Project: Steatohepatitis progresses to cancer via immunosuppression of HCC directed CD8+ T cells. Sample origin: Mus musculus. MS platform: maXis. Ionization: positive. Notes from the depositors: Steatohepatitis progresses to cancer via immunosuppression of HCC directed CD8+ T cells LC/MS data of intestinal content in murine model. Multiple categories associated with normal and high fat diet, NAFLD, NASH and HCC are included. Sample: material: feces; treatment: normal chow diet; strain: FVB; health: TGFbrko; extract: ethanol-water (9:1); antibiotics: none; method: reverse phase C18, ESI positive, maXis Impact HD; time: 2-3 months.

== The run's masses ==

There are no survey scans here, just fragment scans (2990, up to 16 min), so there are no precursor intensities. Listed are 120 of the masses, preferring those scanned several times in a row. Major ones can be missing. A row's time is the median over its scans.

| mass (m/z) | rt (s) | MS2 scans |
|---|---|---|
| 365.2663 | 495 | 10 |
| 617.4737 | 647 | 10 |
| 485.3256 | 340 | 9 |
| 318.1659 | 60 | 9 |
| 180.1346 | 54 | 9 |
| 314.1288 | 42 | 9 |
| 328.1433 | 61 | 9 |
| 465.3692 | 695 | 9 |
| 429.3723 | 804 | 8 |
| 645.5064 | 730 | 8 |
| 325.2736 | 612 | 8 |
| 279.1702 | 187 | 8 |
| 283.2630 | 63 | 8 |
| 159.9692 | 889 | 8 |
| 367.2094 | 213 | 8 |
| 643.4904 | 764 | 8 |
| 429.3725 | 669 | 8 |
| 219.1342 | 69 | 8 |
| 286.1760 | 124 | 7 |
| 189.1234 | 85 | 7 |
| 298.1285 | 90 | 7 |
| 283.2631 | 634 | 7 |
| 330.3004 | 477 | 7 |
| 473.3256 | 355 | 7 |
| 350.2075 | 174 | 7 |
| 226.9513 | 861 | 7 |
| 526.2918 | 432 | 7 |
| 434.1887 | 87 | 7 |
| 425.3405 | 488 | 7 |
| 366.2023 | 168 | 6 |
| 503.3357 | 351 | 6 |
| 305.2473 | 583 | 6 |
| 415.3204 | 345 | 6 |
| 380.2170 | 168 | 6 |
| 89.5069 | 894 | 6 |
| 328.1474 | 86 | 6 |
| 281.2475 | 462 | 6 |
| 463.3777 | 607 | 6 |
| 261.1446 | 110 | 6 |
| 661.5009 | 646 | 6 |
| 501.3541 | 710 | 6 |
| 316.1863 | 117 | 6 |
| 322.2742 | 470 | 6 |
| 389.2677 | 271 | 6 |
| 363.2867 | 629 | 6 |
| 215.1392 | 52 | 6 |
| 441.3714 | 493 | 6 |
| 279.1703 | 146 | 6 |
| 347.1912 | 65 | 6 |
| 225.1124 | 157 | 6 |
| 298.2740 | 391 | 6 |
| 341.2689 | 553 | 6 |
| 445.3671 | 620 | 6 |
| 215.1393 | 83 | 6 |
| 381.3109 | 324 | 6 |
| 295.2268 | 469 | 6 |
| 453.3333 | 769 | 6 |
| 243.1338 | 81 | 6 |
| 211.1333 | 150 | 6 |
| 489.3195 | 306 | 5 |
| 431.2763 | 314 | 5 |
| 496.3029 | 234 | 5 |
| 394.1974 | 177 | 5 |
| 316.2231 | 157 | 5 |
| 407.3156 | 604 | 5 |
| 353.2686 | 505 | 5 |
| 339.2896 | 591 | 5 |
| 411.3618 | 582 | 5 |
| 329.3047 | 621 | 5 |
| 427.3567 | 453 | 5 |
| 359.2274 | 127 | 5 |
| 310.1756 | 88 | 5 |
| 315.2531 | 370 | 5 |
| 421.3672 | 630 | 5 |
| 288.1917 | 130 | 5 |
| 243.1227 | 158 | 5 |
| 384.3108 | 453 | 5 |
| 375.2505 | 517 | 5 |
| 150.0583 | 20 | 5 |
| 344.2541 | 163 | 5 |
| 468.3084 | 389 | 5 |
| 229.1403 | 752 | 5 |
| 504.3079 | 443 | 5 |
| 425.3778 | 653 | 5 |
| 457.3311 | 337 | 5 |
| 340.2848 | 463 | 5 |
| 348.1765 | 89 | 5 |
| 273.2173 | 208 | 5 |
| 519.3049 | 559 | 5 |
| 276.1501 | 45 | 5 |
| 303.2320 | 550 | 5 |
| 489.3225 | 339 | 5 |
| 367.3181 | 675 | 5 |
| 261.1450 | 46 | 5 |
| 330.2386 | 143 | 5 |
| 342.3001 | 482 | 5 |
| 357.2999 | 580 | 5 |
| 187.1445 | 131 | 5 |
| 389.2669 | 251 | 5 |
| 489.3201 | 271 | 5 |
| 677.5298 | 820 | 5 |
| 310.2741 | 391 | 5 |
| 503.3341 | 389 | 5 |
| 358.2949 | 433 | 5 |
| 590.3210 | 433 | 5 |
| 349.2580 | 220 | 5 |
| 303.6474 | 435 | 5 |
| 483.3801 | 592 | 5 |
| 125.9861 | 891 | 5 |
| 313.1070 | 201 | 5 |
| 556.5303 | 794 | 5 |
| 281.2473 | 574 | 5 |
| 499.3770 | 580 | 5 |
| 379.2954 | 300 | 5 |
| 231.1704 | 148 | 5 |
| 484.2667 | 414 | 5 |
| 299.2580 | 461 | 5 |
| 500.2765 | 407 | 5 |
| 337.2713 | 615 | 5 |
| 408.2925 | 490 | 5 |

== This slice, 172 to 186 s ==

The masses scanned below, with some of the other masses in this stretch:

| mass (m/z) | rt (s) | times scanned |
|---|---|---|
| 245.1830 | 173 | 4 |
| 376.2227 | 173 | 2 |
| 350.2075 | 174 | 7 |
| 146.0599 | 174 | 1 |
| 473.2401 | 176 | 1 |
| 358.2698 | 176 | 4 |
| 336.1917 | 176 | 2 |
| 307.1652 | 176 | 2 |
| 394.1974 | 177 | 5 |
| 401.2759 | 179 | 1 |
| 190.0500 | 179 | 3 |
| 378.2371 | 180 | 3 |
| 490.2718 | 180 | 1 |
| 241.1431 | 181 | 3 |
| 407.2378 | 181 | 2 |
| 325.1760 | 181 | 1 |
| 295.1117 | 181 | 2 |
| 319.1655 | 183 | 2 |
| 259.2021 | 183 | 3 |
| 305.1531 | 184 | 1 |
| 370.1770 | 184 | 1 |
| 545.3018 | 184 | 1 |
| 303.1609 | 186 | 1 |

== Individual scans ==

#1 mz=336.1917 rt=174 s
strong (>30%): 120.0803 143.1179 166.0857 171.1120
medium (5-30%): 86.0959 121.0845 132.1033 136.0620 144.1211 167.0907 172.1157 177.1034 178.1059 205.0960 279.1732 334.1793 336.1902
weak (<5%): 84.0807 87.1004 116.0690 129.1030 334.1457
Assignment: C17H26N3O4+; most likely C17H25N3O4 as [M+H]+. No structure assigned.
Peak assignments: 336.1902 = C17H26N3O4+ (precursor) | 171.1120 = C8H15N2O2+ | 166.0857 = C9H12NO2+ | 143.1179 = C7H15N2O+ | 129.1030 = C6H13N2O+ | 120.0803 = C8H10N+ | 86.0959 = C5H12N+ | 84.0807 = C5H10N+
Possible structures for C17H25N3O4 [M+H]+ (probability): 0.20 Gly-Leu-Phe, CC(C)CC(NC(=O)CN)C(=O)NC(Cc1ccccc1)C(=O)O | 0.05 Leu-Gly-Phe, CC(C)CC(N)C(=O)NCC(=O)NC(Cc1ccccc1)C(=O)O | 0.04 Val-Ala-Phe, CC(NC(=O)C(N)C(C)C)C(=O)NC(Cc1ccccc1)C(=O)O | 0.71 something else

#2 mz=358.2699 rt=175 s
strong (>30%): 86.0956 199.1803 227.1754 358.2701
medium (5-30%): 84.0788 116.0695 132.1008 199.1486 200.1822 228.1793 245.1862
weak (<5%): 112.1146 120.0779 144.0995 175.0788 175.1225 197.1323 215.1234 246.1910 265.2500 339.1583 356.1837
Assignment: C18H36N3O4+; most likely C18H35N3O4 as [M+H]+. No structure assigned.
Peak assignments: 358.2701 = C18H36N3O4+ (precursor) | 245.1862 = C12H25N2O3+ | 227.1754 = C12H23N2O2+ | 199.1803 = C11H23N2O+ | 199.1486 = C15H19+ | 86.0956 = C5H12N+
Possible structures for C18H35N3O4 [M+H]+ (probability): 0.15 Leu-leu-leu, CC(C)CC(N)C(=O)NC(CC(C)C)C(=O)NC(CC(C)C)C(=O)O | 0.04 Ile-Ile-Ile, CCC(C)C(N)C(=O)NC(C(=O)NC(C(=O)O)C(C)CC)C(C)CC | 0.81 something else

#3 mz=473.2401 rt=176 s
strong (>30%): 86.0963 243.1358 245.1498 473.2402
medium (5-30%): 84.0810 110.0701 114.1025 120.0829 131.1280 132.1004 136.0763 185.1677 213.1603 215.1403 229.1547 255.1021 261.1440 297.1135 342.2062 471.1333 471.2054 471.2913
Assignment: Fragments with one fitting formula: 136.0763 C8H10NO+, 114.1025 C5H12N3+, 86.0963 C5H12N+, 84.0810 C5H10N+. Commonly read as 136.0763 (tyrosine immonium), 86.0963 (leucine or isoleucine immonium), 84.0810 (lysine or pipecolate immonium), though other structures fit.

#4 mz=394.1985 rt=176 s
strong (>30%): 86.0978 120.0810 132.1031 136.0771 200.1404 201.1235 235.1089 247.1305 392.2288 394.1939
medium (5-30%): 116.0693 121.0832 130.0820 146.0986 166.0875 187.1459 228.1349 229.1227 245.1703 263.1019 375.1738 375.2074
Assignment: Fragments with one fitting formula: 120.0810 C8H10N+. Commonly read as 120.0810 (phenylalanine immonium), though other structures fit.

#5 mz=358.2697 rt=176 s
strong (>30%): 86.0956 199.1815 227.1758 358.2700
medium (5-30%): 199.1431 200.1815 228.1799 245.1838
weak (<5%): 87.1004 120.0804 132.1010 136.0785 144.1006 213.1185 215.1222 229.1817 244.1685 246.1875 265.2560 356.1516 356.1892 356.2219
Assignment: C18H36N3O4+; most likely C18H35N3O4 as [M+H]+. No structure assigned.
Peak assignments: 358.2700 = C18H36N3O4+ (precursor) | 227.1758 = C12H23N2O2+ | 199.1815 = C11H23N2O+ | 199.1431 = C10H19N2O2+ | 86.0956 = C5H12N+
Possible structures for C18H35N3O4 [M+H]+ (probability): 0.15 Leu-leu-leu, CC(C)CC(N)C(=O)NC(CC(C)C)C(=O)NC(CC(C)C)C(=O)O | 0.04 Ile-Ile-Ile, CCC(C)C(N)C(=O)NC(C(=O)NC(C(=O)O)C(C)CC)C(C)CC | 0.81 something else

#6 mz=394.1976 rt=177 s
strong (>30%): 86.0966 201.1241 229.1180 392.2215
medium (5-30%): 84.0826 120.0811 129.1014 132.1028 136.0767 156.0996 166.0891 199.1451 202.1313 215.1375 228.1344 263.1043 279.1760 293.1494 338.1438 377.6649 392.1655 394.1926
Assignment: C19H28N3O6+; most likely C19H27N3O6 as [M+H]+. No structure assigned.
Peak assignments: 293.1494 = C15H21N2O4+ | 229.1180 = C10H17N2O4+ | 228.1344 = C10H18N3O3+ | 201.1241 = C9H17N2O3+ | 199.1451 = C10H19N2O2+ | 136.0767 = C8H10NO+ | 132.1028 = C6H14NO2+ | 129.1014 = C6H13N2O+ | 120.0811 = C8H10N+ | 86.0966 = C5H12N+
Possible structures for C19H27N3O6 [M+H]+ (probability): 0.09 Glu-Val-Phe, CC(C)C(NC(=O)C(N)CCC(=O)O)C(=O)NC(Cc1ccccc1)C(=O)O | 0.09 Asp-Ile-Phe, CCC(C)C(NC(=O)C(N)CC(=O)O)C(=O)NC(Cc1ccccc1)C(=O)O | 0.09 Leu-Asp-Phe, CC(C)CC(N)C(=O)NC(CC(=O)O)C(=O)NC(Cc1ccccc1)C(=O)O | 0.07 Asp-Leu-Phe, CC(C)CC(NC(=O)C(N)CC(=O)O)C(=O)NC(Cc1ccccc1)C(=O)O | 0.66 something else

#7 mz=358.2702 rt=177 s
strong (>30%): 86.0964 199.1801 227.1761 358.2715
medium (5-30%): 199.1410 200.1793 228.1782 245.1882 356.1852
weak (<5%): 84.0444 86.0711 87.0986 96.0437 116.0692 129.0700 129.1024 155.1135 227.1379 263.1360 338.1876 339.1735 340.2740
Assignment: C18H36N3O4+; most likely C18H35N3O4 as [M+H]+. No structure assigned.
Peak assignments: 358.2715 = C18H36N3O4+ (precursor) | 245.1882 = C15H23N3+• | 227.1761 = C12H23N2O2+ | 227.1379 = C11H19N2O3+ | 199.1801 = C11H23N2O+ | 129.0700 = C10H9+ | 86.0964 = C5H12N+
Possible structures for C18H35N3O4 [M+H]+ (probability): 0.15 Leu-leu-leu, CC(C)CC(N)C(=O)NC(CC(C)C)C(=O)NC(CC(C)C)C(=O)O | 0.04 Ile-Ile-Ile, CCC(C)C(N)C(=O)NC(C(=O)NC(C(=O)O)C(C)CC)C(C)CC | 0.81 something else

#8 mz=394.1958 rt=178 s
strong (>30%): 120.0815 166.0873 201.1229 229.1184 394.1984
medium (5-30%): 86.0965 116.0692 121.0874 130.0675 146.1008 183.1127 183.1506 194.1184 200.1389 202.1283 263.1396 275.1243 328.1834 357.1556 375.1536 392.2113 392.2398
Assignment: C19H28N3O6+; most likely C19H27N3O6 as [M+H]+. No structure assigned.
Peak assignments: 394.1984 = C19H28N3O6+ (precursor) | 275.1243 = C11H19N2O6+ | 263.1396 = C14H19N2O3+ | 229.1184 = C10H17N2O4+ | 201.1229 = C9H17N2O3+ | 200.1389 = C9H18N3O2+ | 194.1184 = C11H16NO2+ | 183.1127 = C9H15N2O2+ | 166.0873 = C9H12NO2+ | 120.0815 = C8H10N+ | 86.0965 = C5H12N+
Possible structures for C19H27N3O6 [M+H]+ (probability): 0.09 Glu-Val-Phe, CC(C)C(NC(=O)C(N)CCC(=O)O)C(=O)NC(Cc1ccccc1)C(=O)O | 0.07 Asp-Leu-Phe, CC(C)CC(NC(=O)C(N)CC(=O)O)C(=O)NC(Cc1ccccc1)C(=O)O | 0.06 Asp-Ile-Phe, CCC(C)C(NC(=O)C(N)CC(=O)O)C(=O)NC(Cc1ccccc1)C(=O)O | 0.03 Leu-Asp-Phe, CC(C)CC(N)C(=O)NC(CC(=O)O)C(=O)NC(Cc1ccccc1)C(=O)O | 0.75 something else

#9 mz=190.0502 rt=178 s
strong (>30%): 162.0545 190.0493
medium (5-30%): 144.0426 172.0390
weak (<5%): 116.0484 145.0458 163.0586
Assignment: C10H8NO3+; most likely C10H7NO3 as [M+H]+. No structure assigned. A better scan would help confirm this.
Peak assignments: 190.0493 = C10H8NO3+ (precursor) | 172.0390 = C10H6NO2+ (loss of H2O) | 162.0545 = C9H8NO2+ (loss of CO)
Possible structures for C10H7NO3 [M+H]+ (probability): 0.28 Kynurenic acid, O=C(O)c1cc(=O)c2ccccc2[nH]1 | 0.08 8-hydroxy-2-quinolinecarboxylic acid, O=C(O)c1ccc2cccc(O)c2n1 | 0.64 something else

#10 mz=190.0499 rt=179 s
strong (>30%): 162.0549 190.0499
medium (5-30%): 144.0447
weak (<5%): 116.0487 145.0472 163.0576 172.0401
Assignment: Level 3: C10H7NO3 | [M+H]+ | Kynurenic acid or isomer | O=C(O)c1cc(O)c2ccccc2n1. Class: Organoheterocyclic compounds > Quinolines and derivatives.
Peak assignments: 190.0499 = C10H8NO3+ (precursor) | 172.0401 = C10H6NO2+ (loss of H2O) | 162.0549 = C9H8NO2+ (loss of CO) | 144.0447 = C9H6NO+ (loss of CH2O2) | 116.0487 = C8H6N+ (loss of C2H2O3)

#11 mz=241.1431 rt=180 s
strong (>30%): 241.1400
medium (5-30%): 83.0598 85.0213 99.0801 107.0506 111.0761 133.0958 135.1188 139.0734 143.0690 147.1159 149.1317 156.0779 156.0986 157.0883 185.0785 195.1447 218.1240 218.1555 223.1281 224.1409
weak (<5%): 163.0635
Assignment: Fragments with one fitting formula: 149.1317 C11H17+, 83.0598 C4H7N2+.

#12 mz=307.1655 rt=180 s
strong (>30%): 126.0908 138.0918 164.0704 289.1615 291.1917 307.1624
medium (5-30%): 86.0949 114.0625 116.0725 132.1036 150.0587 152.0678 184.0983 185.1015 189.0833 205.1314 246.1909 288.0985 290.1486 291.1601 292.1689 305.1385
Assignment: Fragments with one fitting formula: 138.0918 C8H12NO+.

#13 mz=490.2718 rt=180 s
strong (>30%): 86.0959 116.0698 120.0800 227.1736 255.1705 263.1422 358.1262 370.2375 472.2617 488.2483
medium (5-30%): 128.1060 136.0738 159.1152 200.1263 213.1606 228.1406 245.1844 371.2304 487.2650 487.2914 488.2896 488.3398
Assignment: Mass differences fit H2O to 472.2617. Fragments with one fitting formula: 120.0800 C8H10N+, 116.0698 C5H10NO2+, 86.0959 C5H12N+. Commonly read as 120.0800 (phenylalanine immonium), 86.0959 (leucine or isoleucine immonium), though other structures fit.

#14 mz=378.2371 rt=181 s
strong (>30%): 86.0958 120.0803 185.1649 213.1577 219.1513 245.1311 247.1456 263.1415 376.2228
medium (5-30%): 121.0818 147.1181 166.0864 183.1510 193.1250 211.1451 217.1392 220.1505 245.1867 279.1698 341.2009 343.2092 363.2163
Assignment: Fragments with one fitting formula: 120.0803 C8H10N+, 86.0958 C5H12N+. Commonly read as 120.0803 (phenylalanine immonium), 86.0958 (leucine or isoleucine immonium), though other structures fit.

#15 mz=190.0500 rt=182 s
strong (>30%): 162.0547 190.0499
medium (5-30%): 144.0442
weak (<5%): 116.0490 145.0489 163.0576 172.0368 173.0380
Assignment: [M+H]+ of C10H7NO3, probably Kynurenic acid, O=C(O)c1cc(=O)c2ccccc2[nH]1. Class: Quinolines and derivatives.
Peak assignments: 190.0499 = C10H8NO3+ (precursor) | 162.0547 = C9H8NO2+ (loss of CO) | 144.0442 = C9H6NO+ (loss of CH2O2) | 116.0490 = C8H6N+ (loss of C2H2O3)
Possible structures for C10H7NO3 [M+H]+ (probability): 0.79 Kynurenic acid, O=C(O)c1cc(=O)c2ccccc2[nH]1 | 0.05 8-hydroxy-2-quinolinecarboxylic acid, O=C(O)c1ccc2cccc(O)c2n1 | 0.16 something else

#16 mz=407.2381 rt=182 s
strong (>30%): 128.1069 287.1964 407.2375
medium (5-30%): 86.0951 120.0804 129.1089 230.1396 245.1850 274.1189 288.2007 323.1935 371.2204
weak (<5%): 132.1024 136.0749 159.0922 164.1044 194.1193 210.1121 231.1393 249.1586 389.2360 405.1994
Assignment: Mass differences fit C6H10O5 to 245.1850. Fragments with one fitting formula: 120.0804 C8H10N+. Ranked ion formulas (unconfirmed): C18H35N2O8+ 0.22.

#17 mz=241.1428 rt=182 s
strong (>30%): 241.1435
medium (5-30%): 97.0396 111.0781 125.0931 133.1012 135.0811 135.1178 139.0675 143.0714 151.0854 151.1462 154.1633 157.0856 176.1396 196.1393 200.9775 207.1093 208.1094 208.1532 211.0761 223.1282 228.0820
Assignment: Composition C13H21O4+; not identified further. A better scan would help confirm this.

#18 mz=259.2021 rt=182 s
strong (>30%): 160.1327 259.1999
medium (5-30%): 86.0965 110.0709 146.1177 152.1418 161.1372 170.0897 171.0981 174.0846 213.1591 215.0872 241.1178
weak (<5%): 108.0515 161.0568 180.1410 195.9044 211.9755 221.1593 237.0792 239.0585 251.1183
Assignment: Fragments with one fitting formula: 146.1177 C7H16NO2+, 86.0965 C5H12N+. Commonly read as 86.0965 (leucine or isoleucine immonium), though other structures fit. Ranked ion formulas (unconfirmed): C13H27N2O3+ 0.08.

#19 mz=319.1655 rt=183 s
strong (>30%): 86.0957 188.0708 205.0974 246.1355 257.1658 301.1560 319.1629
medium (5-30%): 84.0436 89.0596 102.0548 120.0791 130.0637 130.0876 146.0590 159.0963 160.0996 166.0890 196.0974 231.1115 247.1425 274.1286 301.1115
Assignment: Mass differences fit H2O to 301.1560. Ranked ion formulas (unconfirmed): C17H23N2O4+ 0.86. Top candidate: [M+H]+ of C17H22N2O4. Assuming C17H23N2O4+: assigned product ions: 301.1560 C17H21N2O3+, 257.1658 C16H21N2O+, 205.0974 C11H13N2O2+, 196.0974 C10H14NO3+, 188.0708 C11H10NO2+, 102.0548 C4H8NO2+, 86.0957 C5H12N+, 84.0436 C4H6NO+.

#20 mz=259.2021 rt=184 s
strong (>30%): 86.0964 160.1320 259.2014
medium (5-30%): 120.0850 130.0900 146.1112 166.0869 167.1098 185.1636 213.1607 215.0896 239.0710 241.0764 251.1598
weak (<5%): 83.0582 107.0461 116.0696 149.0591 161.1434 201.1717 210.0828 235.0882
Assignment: Composition C13H27N2O3+; not identified further. A better scan would help confirm this.

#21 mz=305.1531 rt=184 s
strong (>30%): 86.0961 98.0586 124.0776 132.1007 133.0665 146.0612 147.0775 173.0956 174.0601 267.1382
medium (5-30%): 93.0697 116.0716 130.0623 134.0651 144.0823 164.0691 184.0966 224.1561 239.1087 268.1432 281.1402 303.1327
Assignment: Fragments with one fitting formula: 93.0697 C7H9+, 86.0961 C5H12N+. Commonly read as 86.0961 (leucine or isoleucine immonium), though other structures fit.

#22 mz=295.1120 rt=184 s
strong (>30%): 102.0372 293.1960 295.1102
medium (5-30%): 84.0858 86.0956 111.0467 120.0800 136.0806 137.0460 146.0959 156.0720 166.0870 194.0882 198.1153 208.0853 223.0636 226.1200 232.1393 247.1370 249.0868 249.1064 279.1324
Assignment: Best ion formula, uncertain: C14H19N2O3S+. A better scan would help confirm this.

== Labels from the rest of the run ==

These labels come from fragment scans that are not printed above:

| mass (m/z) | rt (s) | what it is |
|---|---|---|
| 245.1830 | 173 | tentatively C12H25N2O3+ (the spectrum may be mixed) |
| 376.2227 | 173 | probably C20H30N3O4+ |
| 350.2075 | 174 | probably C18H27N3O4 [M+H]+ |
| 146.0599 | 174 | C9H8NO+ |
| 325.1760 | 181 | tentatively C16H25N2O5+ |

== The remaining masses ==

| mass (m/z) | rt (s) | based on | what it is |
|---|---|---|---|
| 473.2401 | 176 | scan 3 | unassigned |
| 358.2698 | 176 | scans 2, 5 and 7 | probably C18H35N3O4 [M+H]+ |
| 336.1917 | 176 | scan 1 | probably C17H25N3O4 [M+H]+ |
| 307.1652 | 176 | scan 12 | unassigned |
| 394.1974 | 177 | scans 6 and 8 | probably C19H27N3O6 [M+H]+ |
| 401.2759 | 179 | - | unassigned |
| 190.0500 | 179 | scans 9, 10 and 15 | likely Kynurenic acid, C10H7NO3 [M+H]+ |
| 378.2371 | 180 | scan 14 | unassigned |
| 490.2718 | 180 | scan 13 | unassigned |
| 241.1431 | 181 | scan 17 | probably C13H21O4+ |
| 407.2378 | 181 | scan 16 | unassigned |
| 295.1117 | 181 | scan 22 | tentatively C14H19N2O3S+ |
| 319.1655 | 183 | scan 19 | unassigned |
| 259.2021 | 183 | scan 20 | probably C13H27N2O3+ |
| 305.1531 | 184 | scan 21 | unassigned |
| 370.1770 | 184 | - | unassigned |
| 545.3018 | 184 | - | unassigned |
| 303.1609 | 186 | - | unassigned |